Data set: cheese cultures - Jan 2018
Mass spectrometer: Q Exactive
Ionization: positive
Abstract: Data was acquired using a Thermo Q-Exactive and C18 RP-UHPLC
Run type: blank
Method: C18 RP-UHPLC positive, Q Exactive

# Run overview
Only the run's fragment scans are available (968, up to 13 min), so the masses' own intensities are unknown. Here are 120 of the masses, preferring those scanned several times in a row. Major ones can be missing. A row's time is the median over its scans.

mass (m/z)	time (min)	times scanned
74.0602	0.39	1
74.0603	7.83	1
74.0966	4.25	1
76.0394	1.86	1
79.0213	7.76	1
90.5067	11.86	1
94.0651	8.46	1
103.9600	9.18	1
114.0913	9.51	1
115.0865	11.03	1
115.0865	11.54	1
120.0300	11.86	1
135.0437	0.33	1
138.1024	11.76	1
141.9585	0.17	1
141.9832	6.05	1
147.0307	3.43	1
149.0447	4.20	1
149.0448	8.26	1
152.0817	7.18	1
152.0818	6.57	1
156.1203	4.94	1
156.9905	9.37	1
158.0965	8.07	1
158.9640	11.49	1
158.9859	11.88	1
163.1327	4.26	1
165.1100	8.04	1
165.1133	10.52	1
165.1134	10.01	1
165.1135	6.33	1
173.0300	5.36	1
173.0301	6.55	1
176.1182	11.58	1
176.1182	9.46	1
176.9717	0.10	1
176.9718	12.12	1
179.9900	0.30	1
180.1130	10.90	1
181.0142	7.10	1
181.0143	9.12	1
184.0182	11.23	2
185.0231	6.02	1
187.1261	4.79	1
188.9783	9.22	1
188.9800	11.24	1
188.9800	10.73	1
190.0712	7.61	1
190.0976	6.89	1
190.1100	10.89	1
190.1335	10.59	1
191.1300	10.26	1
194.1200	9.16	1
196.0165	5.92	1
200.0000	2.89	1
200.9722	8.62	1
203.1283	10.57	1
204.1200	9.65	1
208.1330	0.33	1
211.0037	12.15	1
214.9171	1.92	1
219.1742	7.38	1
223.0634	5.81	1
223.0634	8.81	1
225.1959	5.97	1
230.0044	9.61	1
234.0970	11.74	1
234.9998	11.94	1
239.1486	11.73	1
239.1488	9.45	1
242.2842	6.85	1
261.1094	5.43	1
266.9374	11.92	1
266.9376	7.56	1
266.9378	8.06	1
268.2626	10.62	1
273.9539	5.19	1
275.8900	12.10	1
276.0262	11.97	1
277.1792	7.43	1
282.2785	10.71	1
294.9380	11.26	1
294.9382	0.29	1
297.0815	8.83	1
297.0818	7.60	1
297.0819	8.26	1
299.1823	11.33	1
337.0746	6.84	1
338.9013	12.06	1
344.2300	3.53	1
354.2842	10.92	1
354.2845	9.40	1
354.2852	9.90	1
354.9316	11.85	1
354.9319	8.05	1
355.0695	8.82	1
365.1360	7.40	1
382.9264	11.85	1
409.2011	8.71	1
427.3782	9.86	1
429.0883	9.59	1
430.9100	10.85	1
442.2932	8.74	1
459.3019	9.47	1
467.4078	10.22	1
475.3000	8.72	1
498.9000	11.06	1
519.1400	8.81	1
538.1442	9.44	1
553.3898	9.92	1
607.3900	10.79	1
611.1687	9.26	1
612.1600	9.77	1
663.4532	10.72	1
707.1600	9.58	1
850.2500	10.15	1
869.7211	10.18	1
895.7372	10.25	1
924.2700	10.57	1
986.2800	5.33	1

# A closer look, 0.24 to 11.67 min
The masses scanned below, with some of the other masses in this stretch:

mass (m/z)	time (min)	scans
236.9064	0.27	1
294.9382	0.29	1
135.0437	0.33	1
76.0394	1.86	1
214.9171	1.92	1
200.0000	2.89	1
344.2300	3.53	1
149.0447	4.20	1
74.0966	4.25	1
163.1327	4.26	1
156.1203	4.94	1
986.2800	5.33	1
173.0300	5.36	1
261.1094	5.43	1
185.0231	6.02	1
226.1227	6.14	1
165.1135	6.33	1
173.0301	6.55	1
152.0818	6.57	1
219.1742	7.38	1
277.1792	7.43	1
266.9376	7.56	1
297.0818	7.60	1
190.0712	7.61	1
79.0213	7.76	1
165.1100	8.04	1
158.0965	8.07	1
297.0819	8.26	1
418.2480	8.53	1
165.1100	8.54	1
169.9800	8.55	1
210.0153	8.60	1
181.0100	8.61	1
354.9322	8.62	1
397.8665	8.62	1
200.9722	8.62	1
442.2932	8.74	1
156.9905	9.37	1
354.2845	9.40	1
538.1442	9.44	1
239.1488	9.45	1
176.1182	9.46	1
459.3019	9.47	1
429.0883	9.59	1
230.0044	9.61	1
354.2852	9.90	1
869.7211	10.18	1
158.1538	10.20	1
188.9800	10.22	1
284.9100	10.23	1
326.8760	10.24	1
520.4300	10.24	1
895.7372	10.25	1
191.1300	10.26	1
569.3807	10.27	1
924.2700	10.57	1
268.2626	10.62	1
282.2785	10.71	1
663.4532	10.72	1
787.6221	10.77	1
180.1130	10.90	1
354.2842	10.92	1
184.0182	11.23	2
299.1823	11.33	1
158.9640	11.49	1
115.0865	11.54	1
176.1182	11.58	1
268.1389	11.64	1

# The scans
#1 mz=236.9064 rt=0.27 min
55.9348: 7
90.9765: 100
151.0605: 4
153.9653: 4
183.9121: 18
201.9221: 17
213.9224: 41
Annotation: Likely inorganic or metal-containing ion. Confidence 0.80.

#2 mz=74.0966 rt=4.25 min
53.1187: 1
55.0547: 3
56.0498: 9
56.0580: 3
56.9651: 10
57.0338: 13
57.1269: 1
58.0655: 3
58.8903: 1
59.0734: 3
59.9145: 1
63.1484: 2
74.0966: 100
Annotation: Ion C4H12N+, likely [M+H]+ of C4H11N; structure open.

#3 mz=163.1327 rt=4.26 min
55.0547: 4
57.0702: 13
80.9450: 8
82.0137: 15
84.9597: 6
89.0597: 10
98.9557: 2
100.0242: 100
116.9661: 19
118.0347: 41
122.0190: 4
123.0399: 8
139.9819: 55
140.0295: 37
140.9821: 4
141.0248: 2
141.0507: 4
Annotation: No confident match or formula.

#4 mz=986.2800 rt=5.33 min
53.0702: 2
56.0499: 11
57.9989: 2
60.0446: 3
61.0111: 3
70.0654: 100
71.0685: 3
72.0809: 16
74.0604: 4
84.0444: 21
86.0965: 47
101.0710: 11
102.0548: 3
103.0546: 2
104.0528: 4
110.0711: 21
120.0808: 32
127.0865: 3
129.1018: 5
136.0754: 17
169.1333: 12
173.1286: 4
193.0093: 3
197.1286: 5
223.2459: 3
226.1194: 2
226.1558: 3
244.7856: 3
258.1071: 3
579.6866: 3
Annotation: Unassigned.

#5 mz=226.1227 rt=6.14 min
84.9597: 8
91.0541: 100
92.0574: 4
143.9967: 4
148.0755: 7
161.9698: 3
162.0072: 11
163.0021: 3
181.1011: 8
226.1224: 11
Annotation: Composition C15H16NO+; not identified further. This scan alone may not settle the call. Confidence 0.98.
Fragment ions: 91.0541 C7H7+; 148.0755 C9H10NO+; 181.1011 C14H13+; 226.1224 C15H16NO+ precursor

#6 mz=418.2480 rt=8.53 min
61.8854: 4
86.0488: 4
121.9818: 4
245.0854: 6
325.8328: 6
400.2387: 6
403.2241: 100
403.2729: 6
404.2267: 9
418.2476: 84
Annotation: Best ion formula, uncertain: C26H32N3O2+. Confidence 0.54.
Fragment ions: 400.2387 C26H30N3O+; 418.2476 C26H32N3O2+ precursor

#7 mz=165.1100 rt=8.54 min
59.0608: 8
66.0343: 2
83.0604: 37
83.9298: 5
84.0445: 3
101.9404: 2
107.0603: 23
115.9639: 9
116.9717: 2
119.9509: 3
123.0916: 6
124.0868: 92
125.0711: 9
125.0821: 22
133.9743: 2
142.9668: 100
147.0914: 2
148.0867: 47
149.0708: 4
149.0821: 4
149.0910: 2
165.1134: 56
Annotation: No confident match or formula.

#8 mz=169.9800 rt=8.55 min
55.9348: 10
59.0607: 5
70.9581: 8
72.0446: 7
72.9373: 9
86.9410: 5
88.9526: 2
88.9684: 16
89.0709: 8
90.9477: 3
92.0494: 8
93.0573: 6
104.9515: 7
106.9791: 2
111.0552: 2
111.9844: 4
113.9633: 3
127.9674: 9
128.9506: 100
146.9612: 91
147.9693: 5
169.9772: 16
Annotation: Likely inorganic or metal-containing ion. Confidence 0.80.

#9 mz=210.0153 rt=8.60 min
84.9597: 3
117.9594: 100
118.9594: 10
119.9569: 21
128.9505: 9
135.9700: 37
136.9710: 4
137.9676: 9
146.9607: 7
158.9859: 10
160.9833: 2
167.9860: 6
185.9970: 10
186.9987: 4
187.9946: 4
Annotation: Likely inorganic or metal-containing ion. Confidence 0.80.

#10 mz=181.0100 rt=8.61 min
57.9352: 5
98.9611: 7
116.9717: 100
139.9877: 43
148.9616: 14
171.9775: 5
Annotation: Likely inorganic or metal-containing ion. Confidence 0.80.

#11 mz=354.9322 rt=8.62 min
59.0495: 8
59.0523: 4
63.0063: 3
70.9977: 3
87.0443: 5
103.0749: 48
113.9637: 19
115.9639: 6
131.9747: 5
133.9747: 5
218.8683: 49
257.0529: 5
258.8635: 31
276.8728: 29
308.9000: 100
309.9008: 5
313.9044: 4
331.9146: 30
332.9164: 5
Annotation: Likely inorganic or metal-containing ion. Confidence 0.80.

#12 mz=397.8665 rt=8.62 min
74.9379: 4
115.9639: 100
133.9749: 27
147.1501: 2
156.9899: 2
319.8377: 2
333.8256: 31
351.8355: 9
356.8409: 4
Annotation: Likely inorganic or metal-containing ion. Confidence 0.80.

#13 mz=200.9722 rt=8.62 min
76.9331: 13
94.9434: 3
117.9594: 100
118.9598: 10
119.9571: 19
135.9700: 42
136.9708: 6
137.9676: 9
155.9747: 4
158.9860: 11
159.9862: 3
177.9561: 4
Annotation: Likely inorganic or metal-containing ion. Confidence 0.80.

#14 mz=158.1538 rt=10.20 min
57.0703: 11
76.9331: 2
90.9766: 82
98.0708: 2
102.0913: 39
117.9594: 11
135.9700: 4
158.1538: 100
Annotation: Ion C9H20NO+, likely [M+H]+ of C9H19NO; structure open.

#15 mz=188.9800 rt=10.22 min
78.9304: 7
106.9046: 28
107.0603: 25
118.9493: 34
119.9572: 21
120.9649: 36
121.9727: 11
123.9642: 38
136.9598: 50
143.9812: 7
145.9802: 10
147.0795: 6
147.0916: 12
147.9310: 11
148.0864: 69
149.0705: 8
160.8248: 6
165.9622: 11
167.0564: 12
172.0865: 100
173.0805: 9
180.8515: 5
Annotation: Likely inorganic or metal-containing ion. This scan alone may not settle the call. Confidence 0.74.

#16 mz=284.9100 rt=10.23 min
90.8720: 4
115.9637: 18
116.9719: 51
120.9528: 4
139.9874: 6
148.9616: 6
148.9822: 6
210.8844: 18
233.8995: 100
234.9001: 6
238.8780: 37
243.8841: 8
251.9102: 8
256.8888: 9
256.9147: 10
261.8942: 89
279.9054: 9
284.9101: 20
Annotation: Likely inorganic or metal-containing ion. Confidence 0.80.

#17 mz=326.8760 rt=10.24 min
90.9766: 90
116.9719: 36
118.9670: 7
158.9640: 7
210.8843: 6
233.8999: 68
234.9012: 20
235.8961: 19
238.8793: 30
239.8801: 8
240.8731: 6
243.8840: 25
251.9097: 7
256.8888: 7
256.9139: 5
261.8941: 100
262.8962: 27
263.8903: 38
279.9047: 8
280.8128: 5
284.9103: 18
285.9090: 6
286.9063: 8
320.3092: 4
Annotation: Likely inorganic or metal-containing ion. Confidence 0.80.

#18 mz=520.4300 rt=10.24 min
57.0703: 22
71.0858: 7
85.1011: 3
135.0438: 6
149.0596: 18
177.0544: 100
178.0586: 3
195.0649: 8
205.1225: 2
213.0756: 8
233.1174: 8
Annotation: No confident match or formula.

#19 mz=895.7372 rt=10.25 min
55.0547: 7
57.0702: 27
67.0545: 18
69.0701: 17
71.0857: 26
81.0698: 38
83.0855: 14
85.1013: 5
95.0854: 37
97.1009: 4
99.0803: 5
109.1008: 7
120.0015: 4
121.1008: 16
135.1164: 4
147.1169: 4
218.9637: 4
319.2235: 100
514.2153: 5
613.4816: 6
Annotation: Best ion formula, uncertain: C55H100NaO7+.
Fragment ions: 55.0547 C4H7+; 57.0702 C4H9+; 67.0545 C5H7+; 69.0701 C5H9+; 71.0857 C5H11+; 81.0698 C6H9+; 83.0855 C6H11+; 85.1013 C6H13+; 95.0854 C7H11+; 97.1009 C7H13+; 99.0803 C6H11O+; 109.1008 C8H13+; 121.1008 C9H13+; 135.1164 C10H15+; 147.1169 C11H15+; 319.2235 C18H32NaO3+

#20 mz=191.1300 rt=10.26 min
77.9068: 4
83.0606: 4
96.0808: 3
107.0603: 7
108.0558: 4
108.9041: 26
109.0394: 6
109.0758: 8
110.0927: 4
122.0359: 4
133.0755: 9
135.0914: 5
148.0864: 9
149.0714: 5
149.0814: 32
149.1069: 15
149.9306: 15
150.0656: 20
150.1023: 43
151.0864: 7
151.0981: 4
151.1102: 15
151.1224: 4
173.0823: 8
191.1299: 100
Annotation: Composition C10H15N4+; not identified further. This scan alone may not settle the call. Confidence 0.97.
Fragment ions: 83.0606 C4H7N2+; 96.0808 C6H10N+; 107.0603 C6H7N2+; 108.0558 C5H6N3+; 109.0758 C6H9N2+; 133.0755 C8H9N2+; 135.0914 C8H11N2+; 148.0864 C8H10N3+; 149.0814 C7H9N4+; 149.1069 C9H13N2+; 150.1023 C8H12N3+; 151.0981 C7H11N4+; 151.1224 C9H15N2+; 191.1299 C10H15N4+ precursor

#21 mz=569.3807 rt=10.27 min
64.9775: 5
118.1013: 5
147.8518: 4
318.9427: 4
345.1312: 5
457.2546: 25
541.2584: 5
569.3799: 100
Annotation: [M+Na]+ of C33H54O6; probably Tris(2-ethylhexyl)trimellitate, CCCCC(CC)COC(=O)c1ccc(C(=O)OCC(CC)CCCC)c(C(=O)OCC(CC)CCCC)c1 or a near isomer. Confidence 0.83. Class: Benzene and substituted derivatives.
Fragment ions: 345.1312 C17H22NaO6+; 457.2546 C25H38NaO6+; 569.3799 C33H54NaO6+ precursor
Possible structures for C33H54O6 [M+Na]+ (probability): Tris(2-ethylhexyl)trimellitate, CCCCC(CC)COC(=O)c1ccc(C(=O)OCC(CC)CCCC)c(C(=O)OCC(CC)CCCC)c1: 13%; trioctyl benzene-1,2,4-tricarboxylate, CCCCCCCCOC(=O)c1ccc(C(=O)OCCCCCCCC)c(C(=O)OCCCCCCCC)c1: 13%; tris(6-methylheptyl) benzene-1,2,4-tricarboxylate, CC(C)CCCCCOC(=O)c1ccc(C(=O)OCCCCCC(C)C)c(C(=O)OCCCCCC(C)C)c1: 5%; trioctan-2-yl benzene-1,2,4-tricarboxylate, CCCCCCC(C)OC(=O)c1ccc(C(=O)OC(C)CCCCCC)c(C(=O)OC(C)CCCCCC)c1: 4%; tris(2-ethylhexyl) benzene-1,2,3-tricarboxylate, CCCCC(CC)COC(=O)c1cccc(C(=O)OCC(CC)CCCC)c1C(=O)OCC(CC)CCCC: 4%; not listed: 61%

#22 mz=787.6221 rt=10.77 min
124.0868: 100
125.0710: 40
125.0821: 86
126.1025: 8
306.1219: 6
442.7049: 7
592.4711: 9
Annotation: Best ion formula, uncertain: C47H88KO6+. This ion alone may not settle the call. Much of the strong signal is not assigned to this ion.

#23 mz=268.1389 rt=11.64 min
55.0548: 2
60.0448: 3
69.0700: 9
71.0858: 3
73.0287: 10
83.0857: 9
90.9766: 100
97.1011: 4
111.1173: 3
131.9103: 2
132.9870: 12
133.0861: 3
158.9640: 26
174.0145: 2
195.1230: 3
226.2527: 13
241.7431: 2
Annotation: No confident match or formula.

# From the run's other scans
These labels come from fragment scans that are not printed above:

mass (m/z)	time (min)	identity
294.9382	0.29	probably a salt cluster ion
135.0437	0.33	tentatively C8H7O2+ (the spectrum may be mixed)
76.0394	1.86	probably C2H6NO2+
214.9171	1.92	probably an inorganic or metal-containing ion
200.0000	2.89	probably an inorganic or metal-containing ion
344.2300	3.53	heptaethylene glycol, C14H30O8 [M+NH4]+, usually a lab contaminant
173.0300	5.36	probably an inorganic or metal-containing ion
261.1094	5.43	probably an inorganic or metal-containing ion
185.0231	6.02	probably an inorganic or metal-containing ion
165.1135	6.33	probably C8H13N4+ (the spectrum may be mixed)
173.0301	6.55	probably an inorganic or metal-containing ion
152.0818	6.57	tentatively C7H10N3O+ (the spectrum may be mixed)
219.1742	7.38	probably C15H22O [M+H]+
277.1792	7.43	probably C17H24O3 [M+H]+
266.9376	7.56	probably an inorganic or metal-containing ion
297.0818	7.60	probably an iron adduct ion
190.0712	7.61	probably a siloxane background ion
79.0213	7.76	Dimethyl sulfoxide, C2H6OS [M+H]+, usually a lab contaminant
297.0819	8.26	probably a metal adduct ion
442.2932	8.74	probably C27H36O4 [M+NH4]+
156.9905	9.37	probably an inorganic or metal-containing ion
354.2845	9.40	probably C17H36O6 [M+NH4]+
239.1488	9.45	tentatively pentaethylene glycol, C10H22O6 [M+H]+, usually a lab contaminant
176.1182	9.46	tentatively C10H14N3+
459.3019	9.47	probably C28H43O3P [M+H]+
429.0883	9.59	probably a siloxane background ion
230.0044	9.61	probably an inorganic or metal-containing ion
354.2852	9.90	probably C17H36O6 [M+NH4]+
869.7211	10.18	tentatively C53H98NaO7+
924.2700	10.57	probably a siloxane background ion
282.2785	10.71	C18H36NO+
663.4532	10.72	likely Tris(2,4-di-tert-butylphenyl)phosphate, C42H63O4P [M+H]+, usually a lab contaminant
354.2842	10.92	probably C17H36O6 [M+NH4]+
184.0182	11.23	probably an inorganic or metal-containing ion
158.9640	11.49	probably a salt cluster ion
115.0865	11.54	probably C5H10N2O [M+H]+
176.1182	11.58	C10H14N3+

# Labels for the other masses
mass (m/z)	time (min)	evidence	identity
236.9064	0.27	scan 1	probably an inorganic or metal-containing ion
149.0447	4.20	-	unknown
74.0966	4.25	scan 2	probably C4H11N [M+H]+
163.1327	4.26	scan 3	unknown
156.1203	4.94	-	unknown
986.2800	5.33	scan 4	unknown
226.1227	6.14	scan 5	probably C15H16NO+
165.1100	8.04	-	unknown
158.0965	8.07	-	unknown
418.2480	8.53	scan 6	tentatively C26H32N3O2+
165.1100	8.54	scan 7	unknown
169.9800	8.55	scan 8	probably an inorganic or metal-containing ion
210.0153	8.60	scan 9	probably an inorganic or metal-containing ion
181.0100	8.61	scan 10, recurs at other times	probably an inorganic or metal-containing ion (perhaps background, or a peak's tail)
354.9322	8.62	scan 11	probably an inorganic or metal-containing ion
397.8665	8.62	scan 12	probably an inorganic or metal-containing ion
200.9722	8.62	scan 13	probably an inorganic or metal-containing ion
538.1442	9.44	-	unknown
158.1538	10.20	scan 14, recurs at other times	probably C9H19NO [M+H]+ (perhaps background, or a peak's tail)
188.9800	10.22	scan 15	probably an inorganic or metal-containing ion
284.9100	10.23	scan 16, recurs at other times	probably an inorganic or metal-containing ion (perhaps background, or a peak's tail)
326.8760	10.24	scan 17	probably an inorganic or metal-containing ion
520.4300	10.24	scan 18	unknown
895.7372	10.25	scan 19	tentatively C55H100NaO7+
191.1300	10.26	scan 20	probably C10H15N4+
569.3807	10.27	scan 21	likely Tris(2-ethylhexyl)trimellitate or an isomer, C33H54O6 [M+Na]+, usually a lab contaminant
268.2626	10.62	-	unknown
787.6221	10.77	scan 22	tentatively C47H88KO6+ (the spectrum may be mixed)
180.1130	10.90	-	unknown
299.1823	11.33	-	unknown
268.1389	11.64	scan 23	unknown